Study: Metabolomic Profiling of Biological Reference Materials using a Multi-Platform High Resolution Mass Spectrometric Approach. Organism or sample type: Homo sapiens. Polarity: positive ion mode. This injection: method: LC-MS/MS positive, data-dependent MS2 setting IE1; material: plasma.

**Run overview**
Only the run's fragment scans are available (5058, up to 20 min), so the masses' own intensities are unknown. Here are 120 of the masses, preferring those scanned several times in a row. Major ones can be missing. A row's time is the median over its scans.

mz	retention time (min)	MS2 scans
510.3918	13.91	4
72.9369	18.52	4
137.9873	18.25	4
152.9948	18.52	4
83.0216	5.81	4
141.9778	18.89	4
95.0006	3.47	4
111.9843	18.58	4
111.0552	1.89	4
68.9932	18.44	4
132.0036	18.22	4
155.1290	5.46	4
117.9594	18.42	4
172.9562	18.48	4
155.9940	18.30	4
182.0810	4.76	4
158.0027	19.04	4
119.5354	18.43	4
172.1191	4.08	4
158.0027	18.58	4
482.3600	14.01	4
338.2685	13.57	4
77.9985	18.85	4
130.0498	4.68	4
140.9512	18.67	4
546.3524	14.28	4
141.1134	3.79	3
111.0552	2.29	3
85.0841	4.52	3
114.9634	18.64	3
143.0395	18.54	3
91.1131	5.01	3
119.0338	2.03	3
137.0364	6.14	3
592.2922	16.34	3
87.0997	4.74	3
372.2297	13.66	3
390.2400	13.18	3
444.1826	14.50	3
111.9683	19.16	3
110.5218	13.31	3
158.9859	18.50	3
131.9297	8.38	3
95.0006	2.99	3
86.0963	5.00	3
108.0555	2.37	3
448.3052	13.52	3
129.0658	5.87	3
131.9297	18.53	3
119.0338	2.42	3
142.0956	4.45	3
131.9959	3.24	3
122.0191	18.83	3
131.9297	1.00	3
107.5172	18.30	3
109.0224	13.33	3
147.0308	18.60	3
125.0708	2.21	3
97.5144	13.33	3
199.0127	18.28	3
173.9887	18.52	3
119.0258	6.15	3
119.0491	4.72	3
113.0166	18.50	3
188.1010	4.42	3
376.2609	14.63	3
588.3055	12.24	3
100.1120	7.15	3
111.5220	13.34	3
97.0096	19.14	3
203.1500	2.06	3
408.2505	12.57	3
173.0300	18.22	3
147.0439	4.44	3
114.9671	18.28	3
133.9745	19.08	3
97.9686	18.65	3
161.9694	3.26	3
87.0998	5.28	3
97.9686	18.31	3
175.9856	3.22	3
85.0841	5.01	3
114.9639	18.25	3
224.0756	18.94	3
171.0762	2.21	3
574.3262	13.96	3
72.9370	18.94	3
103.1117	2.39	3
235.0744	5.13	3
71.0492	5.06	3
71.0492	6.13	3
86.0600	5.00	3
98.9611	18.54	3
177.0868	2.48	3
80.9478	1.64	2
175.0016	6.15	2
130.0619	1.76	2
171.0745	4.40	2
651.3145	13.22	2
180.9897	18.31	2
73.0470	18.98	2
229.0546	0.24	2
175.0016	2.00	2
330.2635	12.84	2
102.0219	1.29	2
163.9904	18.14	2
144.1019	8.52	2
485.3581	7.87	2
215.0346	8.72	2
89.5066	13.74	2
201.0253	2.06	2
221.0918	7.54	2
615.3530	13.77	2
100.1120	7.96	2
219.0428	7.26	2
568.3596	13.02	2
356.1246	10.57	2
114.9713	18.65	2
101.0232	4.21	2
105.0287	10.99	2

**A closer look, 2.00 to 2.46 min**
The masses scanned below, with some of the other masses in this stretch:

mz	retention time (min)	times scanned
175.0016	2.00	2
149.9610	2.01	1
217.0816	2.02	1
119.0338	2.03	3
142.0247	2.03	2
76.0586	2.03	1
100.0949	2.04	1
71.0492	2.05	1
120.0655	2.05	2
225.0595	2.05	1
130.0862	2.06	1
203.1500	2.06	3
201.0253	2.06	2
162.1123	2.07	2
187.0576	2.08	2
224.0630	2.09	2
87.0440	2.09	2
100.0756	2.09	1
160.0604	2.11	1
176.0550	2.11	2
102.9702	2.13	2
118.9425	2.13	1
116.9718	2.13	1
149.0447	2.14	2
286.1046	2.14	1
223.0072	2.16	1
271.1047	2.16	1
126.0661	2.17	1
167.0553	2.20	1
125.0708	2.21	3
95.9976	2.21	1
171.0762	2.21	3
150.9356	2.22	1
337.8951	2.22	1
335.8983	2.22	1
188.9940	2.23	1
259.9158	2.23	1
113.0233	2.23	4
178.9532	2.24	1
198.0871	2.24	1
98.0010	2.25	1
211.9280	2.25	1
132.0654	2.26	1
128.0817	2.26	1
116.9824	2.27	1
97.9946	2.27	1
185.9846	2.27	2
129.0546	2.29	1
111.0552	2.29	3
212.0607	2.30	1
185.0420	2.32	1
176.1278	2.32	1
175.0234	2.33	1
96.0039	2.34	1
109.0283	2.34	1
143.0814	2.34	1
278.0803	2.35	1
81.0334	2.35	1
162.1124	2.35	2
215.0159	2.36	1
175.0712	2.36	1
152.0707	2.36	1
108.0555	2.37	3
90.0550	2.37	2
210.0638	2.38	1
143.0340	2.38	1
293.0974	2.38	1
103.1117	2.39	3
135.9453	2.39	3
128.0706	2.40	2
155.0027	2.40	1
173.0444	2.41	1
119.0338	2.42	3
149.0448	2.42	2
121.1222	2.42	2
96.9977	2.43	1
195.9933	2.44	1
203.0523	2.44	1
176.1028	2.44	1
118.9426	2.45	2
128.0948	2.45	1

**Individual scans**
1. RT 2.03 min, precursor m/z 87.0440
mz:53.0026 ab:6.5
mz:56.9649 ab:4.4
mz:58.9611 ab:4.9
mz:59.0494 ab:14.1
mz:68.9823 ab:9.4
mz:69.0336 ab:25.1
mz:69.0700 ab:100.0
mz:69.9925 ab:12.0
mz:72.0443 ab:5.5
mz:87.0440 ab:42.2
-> Ion formula C4H7O2+; adduct and structure open. A better scan would help confirm this.

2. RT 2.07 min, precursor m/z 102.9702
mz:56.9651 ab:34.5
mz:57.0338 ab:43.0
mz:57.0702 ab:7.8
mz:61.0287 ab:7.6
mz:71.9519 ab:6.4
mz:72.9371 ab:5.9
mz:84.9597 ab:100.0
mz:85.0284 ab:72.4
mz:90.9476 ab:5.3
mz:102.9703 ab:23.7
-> Likely inorganic or metal-containing ion.

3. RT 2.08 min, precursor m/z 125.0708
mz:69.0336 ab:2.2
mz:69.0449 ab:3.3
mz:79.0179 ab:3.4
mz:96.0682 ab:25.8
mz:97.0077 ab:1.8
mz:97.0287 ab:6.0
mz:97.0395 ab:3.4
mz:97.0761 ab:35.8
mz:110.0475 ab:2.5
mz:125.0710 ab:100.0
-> Ion formula C6H9N2O+; adduct and structure open. May be an in-source fragment.
Peak assignments: m/z 69.0336 C4H5O+ (loss of C2H4N2) | m/z 69.0449 C3H5N2+ (loss of C3H4O) | m/z 79.0179 C5H3O+ (loss of CH6N2) | m/z 97.0395 C4H5N2O+ (loss of C2H4) | m/z 97.0761 C5H9N2+ (loss of CO) | m/z 125.0710 C6H9N2O+ precursor

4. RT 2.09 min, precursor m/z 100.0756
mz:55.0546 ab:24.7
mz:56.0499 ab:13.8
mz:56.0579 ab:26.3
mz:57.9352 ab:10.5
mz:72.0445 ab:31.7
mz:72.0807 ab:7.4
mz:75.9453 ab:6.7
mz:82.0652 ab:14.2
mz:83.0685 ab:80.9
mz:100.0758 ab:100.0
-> Ion formula C5H10NO+; adduct and structure open.

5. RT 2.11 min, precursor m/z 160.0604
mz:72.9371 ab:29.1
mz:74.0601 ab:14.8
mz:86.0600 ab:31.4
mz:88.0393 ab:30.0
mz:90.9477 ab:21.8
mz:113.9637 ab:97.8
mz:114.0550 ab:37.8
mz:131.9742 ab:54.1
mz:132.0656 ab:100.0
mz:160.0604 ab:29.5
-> Best ion formula, uncertain: C6H10NO4+.
Peak assignments: m/z 74.0601 C3H8NO+ (loss of C3H2O3) | m/z 86.0600 C4H8NO+ (loss of C2H2O3) | m/z 88.0393 C3H6NO2+ (loss of C3H4O2) | m/z 114.0550 C5H8NO2+ (loss of CH2O2) | m/z 132.0656 C5H10NO3+ (loss of CO) | m/z 160.0604 C6H10NO4+ precursor

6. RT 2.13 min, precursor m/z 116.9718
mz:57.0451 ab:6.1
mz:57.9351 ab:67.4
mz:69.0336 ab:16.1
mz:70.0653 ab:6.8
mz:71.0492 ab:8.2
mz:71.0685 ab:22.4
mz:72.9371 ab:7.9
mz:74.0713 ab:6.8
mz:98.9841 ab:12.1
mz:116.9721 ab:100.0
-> Formula: undetermined. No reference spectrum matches.

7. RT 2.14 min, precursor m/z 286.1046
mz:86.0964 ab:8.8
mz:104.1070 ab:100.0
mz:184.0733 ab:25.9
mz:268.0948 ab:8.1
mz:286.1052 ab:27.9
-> Ion formula C9H21NO7P+; adduct and structure open. Likely class: Glycerophospholipids.
Peak assignments: m/z 86.0964 C5H12N+ | m/z 104.1070 C5H14NO+ | m/z 184.0733 C5H15NO4P+ | m/z 268.0948 C9H19NO6P+ (loss of H2O) | m/z 286.1052 C9H21NO7P+ precursor
Candidates, with the chance of each: alpha-lysophosphatidylcholine, C[N+](C)(C)CCOP(=O)(O)OCC(CO)OC=O as [M+H]+ 0.23 | C[N+](C)(C)CCOP(=O)([O-])OCC(O)COC=O as [M+H]+ (in silico) 0.14 | not listed 0.63

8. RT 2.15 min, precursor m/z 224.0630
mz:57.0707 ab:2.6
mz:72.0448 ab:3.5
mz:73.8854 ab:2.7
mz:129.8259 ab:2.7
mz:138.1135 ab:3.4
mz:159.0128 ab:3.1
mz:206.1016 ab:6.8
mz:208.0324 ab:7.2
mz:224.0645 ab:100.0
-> Best ion formula, uncertain: C7H11N3NaO4+. This ion alone may not settle the call.

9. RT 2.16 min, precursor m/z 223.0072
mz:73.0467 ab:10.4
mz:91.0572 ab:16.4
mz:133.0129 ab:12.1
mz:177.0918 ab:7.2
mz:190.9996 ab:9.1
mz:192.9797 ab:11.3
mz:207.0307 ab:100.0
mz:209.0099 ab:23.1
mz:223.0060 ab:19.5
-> Likely siloxane background ion.

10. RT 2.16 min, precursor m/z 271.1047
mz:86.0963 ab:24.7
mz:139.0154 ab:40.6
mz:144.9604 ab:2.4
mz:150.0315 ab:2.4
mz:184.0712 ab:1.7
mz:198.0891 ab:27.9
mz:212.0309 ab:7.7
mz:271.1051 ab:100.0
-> Losses from the precursor: C3H9N to 212.0309. Fragments with one fitting formula: 86.0963 C5H12N+. Candidate ion formulas, none certain: C8H20N2O6P+, score 0.09. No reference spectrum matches.

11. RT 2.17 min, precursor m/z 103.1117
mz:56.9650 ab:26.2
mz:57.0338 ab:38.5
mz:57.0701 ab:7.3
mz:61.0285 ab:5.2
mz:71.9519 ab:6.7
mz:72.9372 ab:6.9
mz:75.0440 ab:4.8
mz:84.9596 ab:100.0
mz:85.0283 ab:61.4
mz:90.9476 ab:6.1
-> C6H15O+; most likely C6H14O as [M+H]+. No structure assigned. Much of the strong signal is not assigned to this ion.

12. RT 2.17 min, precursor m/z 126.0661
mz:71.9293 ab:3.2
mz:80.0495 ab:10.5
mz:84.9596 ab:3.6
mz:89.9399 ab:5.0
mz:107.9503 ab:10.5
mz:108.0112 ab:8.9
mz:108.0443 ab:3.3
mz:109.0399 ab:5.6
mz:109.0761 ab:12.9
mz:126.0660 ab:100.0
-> C5H8N3O+; most likely C5H7N3O as [M+H]+. No structure assigned.

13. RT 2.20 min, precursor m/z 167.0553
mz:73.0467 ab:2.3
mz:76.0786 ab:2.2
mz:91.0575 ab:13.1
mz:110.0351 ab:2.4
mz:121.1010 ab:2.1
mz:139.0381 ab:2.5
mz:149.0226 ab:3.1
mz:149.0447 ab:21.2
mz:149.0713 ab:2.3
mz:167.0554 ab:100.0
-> Best ion formula, uncertain: C5H11O6+. A better scan would help confirm this.

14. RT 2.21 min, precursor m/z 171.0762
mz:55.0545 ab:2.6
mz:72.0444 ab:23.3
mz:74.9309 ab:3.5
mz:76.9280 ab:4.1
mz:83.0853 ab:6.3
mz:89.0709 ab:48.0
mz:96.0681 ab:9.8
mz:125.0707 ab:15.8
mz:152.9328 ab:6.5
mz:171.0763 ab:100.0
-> [M+H]+ of C7H10N2O3; best candidate, uncertain: 1-methyl-5-imidazolelactic acid, Cn1cncc1CC(O)C(=O)O.
Peak assignments: m/z 55.0545 C4H7+ | m/z 72.0444 C3H6NO+ (loss of C4H5NO2) | m/z 83.0853 C6H11+ (loss of CN2O3) | m/z 89.0709 C3H9N2O+ (loss of C4H2O2) | m/z 125.0707 C6H9N2O+ (loss of CH2O2) | m/z 171.0763 C7H11N2O3+ precursor
Candidates for C7H10N2O3 [M+H]+, with the chance of each: 1-methyl-5-imidazolelactic acid, Cn1cncc1CC(O)C(=O)O 0.50 | not listed 0.50

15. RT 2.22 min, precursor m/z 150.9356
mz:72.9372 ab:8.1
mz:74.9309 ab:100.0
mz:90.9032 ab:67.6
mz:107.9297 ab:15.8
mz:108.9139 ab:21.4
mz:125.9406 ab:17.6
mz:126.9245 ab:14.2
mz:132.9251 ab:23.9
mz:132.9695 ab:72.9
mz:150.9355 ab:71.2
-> Likely inorganic or metal-containing ion.

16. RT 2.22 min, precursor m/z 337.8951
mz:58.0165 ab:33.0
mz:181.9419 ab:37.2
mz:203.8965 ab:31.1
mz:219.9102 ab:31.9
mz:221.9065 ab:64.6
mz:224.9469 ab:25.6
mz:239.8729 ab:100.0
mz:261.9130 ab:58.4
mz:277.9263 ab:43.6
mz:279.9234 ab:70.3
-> Likely inorganic or metal-containing ion.

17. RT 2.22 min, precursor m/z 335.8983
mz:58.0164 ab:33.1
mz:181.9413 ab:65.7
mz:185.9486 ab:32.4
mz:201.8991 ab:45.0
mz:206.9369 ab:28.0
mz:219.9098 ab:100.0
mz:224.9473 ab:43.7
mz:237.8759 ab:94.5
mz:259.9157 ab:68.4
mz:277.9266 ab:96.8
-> Likely inorganic or metal-containing ion.

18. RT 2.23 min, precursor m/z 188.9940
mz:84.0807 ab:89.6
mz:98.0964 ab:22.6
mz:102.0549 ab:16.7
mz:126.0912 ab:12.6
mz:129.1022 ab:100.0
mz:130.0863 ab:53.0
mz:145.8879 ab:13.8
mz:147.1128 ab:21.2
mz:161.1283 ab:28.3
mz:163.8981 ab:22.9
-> Best ion formula, uncertain: C2H7Cl2N4O2+. This ion alone may not settle the call. Much of the strong signal is not assigned to this ion.

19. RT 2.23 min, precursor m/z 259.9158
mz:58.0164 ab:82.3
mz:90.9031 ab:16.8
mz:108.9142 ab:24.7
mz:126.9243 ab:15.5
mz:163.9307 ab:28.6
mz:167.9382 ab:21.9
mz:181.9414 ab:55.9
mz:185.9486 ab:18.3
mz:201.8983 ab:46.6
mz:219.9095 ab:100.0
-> Likely inorganic or metal-containing ion.

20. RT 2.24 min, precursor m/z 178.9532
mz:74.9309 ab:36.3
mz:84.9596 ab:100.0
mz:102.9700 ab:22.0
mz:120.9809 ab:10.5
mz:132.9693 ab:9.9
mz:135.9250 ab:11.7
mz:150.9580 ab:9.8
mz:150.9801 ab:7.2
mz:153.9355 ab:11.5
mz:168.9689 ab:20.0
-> Likely inorganic or metal-containing ion.

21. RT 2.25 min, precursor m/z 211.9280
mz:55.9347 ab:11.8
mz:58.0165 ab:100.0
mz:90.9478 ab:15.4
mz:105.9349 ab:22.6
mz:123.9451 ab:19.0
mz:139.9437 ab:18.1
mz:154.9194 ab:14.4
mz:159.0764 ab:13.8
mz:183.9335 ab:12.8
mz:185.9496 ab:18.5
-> Likely inorganic or metal-containing ion.

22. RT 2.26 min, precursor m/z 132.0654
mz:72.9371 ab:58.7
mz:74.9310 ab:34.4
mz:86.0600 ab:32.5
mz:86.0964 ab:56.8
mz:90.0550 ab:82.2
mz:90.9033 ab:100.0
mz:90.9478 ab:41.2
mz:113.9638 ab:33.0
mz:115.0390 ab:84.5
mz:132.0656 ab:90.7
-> Ion formula C5H10NO3+; adduct and structure open. A better scan would help confirm this.

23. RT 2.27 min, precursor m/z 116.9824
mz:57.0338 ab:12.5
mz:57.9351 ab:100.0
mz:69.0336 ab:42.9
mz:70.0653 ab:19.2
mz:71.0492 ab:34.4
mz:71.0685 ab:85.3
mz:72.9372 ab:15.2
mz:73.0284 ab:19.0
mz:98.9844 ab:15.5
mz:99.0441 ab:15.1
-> Best ion formula, uncertain: CH3ClN2NaO+. This ion alone may not settle the call. Much of the strong signal is not assigned to this ion.

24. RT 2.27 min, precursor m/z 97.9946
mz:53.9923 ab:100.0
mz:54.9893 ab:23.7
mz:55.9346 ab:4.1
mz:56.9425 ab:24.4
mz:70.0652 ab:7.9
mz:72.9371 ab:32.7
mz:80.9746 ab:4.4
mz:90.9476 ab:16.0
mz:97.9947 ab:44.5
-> Losses from the precursor: HNCO to 54.9893. Formula: undetermined. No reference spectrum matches.

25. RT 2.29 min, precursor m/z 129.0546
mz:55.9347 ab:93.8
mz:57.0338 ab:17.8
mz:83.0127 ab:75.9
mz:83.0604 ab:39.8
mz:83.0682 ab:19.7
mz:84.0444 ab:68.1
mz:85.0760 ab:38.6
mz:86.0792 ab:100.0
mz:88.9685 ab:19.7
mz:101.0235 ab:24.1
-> Ion formula C6H9O3+; adduct and structure open. A better scan would help confirm this. Much of the strong signal is not assigned to this ion.

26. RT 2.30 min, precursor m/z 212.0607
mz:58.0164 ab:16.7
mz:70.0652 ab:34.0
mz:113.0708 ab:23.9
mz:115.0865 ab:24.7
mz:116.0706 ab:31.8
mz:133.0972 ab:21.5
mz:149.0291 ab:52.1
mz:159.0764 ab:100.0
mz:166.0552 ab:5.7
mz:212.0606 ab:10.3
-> Fragments with one fitting formula: 70.0652 C4H8N+. Formula: undetermined. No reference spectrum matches.

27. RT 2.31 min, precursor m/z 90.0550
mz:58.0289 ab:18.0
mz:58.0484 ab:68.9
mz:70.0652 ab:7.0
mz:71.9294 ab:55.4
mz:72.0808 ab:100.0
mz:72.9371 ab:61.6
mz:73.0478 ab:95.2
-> C3H8NO2+; most likely C3H7NO2 as [M+H]+. No structure assigned. Much of the strong signal is not assigned to this ion.

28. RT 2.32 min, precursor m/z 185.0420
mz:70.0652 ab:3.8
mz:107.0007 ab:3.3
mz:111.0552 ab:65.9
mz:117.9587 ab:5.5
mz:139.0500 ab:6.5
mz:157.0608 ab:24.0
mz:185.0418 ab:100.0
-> Best ion formula, uncertain: C6H10NaO5+. A better scan would help confirm this.

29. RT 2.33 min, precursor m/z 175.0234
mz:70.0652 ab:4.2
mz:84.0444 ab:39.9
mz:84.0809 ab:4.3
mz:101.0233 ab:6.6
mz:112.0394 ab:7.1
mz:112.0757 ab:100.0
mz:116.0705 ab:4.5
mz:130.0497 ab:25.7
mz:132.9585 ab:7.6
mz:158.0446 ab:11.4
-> Best ion formula, uncertain: C6H7O6+. Much of the strong signal is not assigned to this ion.

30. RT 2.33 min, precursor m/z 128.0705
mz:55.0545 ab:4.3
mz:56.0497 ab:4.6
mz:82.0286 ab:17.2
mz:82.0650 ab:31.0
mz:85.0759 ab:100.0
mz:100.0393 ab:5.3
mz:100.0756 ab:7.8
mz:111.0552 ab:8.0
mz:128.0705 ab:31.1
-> Ion formula C6H10NO2+; adduct and structure open.

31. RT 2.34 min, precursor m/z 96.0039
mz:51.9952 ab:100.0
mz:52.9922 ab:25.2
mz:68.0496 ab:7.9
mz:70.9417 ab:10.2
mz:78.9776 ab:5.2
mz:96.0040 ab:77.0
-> [M+H]+ of CH3ClN2O; best candidate, uncertain: chlorourea, NC(=O)NCl. Likely class: Carboxylic acids and derivatives. What was isolated is the M+1 isotope of that ion.

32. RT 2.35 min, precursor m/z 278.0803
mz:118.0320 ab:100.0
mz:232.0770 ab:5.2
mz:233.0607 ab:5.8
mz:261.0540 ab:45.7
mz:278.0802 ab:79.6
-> C9H16N3O5S+; most likely C9H15N3O5S as [M+H]+. No structure assigned. Likely class: Carboxylic acids and derivatives.
Peak assignments: m/z 118.0320 C4H8NOS+ | m/z 261.0540 C9H13N2O5S+ (loss of NH3) | m/z 278.0802 C9H16N3O5S+ precursor
Candidates for C9H15N3O5S [M+H]+, with the chance of each: NC(=O)CC(NC(=O)C1C[S+]([O-])CCN1)C(=O)O (in silico) 0.11 | not listed 0.89

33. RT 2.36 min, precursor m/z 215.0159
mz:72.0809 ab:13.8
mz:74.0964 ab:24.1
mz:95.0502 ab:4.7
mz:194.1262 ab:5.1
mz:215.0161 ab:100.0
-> Ion formula C6H8NaO7+; adduct and structure open. This ion alone may not settle the call.

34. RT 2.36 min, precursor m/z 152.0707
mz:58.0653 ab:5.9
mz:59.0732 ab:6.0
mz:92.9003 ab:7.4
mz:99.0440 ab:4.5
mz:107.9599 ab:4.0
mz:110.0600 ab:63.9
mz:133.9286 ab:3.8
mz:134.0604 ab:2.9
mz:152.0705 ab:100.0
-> Likely Acetaminophen, CC(=O)Nc1ccc(O)cc1 (C8H9NO2, [M+H]+).
Peak assignments: m/z 99.0440 C5H7O2+ (loss of C3H3N) | m/z 110.0600 C6H8NO+ (loss of C2H2O) | m/z 134.0604 C8H8NO+ (loss of H2O) | m/z 152.0705 C8H10NO2+ precursor
Candidates for C8H9NO2 [M+H]+, with the chance of each: Acetaminophen, CC(=O)Nc1ccc(O)cc1 0.70 | not listed 0.30

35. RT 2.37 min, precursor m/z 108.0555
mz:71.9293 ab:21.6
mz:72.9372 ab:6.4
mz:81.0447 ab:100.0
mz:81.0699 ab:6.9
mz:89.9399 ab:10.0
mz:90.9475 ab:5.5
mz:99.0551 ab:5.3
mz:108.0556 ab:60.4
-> C5H6N3+; most likely C5H5N3 as [M+H]+. No structure assigned.
Peak assignments: m/z 81.0447 C4H5N2+ (loss of HCN) | m/z 108.0556 C5H6N3+ precursor
Candidates for C5H5N3 [M+H]+, with the chance of each: 2-(1H-pyrazol-5-yl)acetonitrile, N#CCc1ccn[nH]1 0.07 | 2-(1H-imidazol-5-yl)acetonitrile, N#CCc1cnc[nH]1 0.07 | not listed 0.86

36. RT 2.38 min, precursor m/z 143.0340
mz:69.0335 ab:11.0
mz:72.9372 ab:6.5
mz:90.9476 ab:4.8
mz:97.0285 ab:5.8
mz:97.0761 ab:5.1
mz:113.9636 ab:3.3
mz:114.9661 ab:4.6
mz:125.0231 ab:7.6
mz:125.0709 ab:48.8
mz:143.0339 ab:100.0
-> C6H7O4+; most likely C6H6O4 as [M+H]+. No structure assigned.

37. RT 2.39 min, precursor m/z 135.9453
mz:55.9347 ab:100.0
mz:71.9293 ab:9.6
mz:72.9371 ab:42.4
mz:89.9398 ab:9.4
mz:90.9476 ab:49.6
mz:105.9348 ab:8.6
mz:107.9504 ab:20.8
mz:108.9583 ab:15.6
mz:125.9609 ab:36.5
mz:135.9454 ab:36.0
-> Likely inorganic or metal-containing ion.

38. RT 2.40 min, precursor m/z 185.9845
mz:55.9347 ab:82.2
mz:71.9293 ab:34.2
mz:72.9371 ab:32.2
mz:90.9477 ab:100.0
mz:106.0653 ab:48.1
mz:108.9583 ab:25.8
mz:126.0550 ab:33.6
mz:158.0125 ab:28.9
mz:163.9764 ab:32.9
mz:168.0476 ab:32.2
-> Likely inorganic or metal-containing ion.

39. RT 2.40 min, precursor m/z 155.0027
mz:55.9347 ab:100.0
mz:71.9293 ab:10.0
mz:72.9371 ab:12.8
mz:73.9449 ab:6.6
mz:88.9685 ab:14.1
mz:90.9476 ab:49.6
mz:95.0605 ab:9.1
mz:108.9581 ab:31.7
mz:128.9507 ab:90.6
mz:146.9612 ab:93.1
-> Likely inorganic or metal-containing ion.

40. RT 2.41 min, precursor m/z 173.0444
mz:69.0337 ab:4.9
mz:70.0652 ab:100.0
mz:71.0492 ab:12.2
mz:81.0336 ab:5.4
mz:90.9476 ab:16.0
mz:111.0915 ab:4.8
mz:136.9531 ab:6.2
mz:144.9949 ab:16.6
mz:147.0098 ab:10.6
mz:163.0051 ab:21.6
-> Fragments with one fitting formula: 81.0336 C5H5O+, 71.0492 C4H7O+. Formula: undetermined. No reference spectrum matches.

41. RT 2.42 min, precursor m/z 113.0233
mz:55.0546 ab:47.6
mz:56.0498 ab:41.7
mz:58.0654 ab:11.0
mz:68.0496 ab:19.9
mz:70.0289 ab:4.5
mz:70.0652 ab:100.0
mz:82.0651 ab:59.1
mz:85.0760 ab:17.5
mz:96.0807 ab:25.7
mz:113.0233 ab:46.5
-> Formula: undetermined. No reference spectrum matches.

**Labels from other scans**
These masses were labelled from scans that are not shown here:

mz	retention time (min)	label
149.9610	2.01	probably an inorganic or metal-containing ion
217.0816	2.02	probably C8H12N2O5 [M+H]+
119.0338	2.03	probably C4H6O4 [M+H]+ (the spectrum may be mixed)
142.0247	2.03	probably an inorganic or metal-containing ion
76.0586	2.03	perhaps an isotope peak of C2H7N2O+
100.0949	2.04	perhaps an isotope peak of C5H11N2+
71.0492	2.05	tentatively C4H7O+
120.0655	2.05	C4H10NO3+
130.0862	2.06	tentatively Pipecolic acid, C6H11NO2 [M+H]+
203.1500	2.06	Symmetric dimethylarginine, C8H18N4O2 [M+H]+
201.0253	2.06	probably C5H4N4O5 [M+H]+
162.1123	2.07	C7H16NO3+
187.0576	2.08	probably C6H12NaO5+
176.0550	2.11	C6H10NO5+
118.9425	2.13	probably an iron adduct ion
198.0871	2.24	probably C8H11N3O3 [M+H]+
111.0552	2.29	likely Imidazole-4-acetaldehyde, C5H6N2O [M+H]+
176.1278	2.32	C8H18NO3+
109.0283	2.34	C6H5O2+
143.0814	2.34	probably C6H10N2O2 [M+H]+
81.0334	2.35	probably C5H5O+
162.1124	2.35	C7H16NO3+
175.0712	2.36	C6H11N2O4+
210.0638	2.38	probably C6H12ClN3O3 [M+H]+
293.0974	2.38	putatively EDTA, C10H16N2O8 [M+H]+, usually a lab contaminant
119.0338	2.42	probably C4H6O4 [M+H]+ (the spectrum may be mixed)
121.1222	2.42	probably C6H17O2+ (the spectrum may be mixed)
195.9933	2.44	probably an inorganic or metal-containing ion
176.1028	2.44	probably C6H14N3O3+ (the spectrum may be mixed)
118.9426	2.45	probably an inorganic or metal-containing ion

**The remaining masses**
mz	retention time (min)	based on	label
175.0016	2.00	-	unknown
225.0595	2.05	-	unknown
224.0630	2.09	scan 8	tentatively C7H11N3NaO4+
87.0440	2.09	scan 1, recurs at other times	probably C4H7O2+ (perhaps background, or a peak's tail)
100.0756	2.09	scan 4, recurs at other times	probably C5H10NO+ (perhaps background, or a peak's tail)
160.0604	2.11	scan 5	tentatively C6H10NO4+
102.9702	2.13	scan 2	probably an inorganic or metal-containing ion
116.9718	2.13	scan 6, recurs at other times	unknown (perhaps background, or a peak's tail)
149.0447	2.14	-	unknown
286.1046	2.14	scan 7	C9H21NO7P+
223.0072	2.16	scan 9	probably a siloxane background ion
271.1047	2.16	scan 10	unknown
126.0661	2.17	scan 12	probably C5H7N3O [M+H]+
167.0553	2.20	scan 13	tentatively C5H11O6+
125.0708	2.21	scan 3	C6H9N2O+
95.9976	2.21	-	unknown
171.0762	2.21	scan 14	tentatively 1-methyl-5-imidazolelactic acid, C7H10N2O3 [M+H]+
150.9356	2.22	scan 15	probably an inorganic or metal-containing ion
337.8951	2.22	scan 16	probably an inorganic or metal-containing ion
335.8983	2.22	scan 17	probably an inorganic or metal-containing ion
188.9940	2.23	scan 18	tentatively C2H7Cl2N4O2+ (the spectrum may be mixed)
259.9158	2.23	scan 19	probably an inorganic or metal-containing ion
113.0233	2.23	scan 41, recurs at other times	unknown (perhaps background, or a peak's tail)
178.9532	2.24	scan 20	probably an inorganic or metal-containing ion
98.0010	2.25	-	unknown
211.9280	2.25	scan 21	probably an inorganic or metal-containing ion
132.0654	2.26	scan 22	probably C5H10NO3+
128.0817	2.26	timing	probably [M+NH4]+ of the molecule that gives 111.0552 (likely Imidazole-4-acetaldehyde)
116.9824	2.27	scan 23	tentatively CH3ClN2NaO+ (the spectrum may be mixed)
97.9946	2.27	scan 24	unknown
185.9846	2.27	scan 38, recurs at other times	probably an inorganic or metal-containing ion (perhaps background, or a peak's tail)
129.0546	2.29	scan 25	probably C6H9O3+ (the spectrum may be mixed)
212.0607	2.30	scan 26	unknown
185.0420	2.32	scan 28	tentatively C6H10NaO5+
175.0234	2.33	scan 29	tentatively C6H7O6+ (the spectrum may be mixed)
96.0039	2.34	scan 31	perhaps an isotope peak of CH4ClN2O+
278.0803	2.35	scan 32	probably C9H15N3O5S [M+H]+
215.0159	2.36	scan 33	probably C6H8NaO7+
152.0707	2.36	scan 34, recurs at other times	likely Acetaminophen, C8H9NO2 [M+H]+ (perhaps background, or a peak's tail)
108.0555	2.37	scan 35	probably C5H5N3 [M+H]+
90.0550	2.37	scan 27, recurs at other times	probably C3H7NO2 [M+H]+ (the spectrum may be mixed) (perhaps background, or a peak's tail)
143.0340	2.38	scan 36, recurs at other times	probably C6H6O4 [M+H]+ (perhaps background, or a peak's tail)
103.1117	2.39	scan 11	probably C6H14O [M+H]+ (the spectrum may be mixed)
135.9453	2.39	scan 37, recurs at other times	probably an inorganic or metal-containing ion (perhaps background, or a peak's tail)
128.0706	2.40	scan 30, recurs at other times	probably C6H10NO2+ (perhaps background, or a peak's tail)
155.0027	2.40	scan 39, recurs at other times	probably an inorganic or metal-containing ion (perhaps background, or a peak's tail)
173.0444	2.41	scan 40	unknown
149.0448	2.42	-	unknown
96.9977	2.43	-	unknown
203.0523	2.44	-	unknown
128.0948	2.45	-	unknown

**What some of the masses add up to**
- At 2.29 min, 2 masses probably come from one molecule, likely Imidazole-4-acetaldehyde (C5H6N2O): 111.0552 [M+H]+ and 128.0817 [M+NH4]+.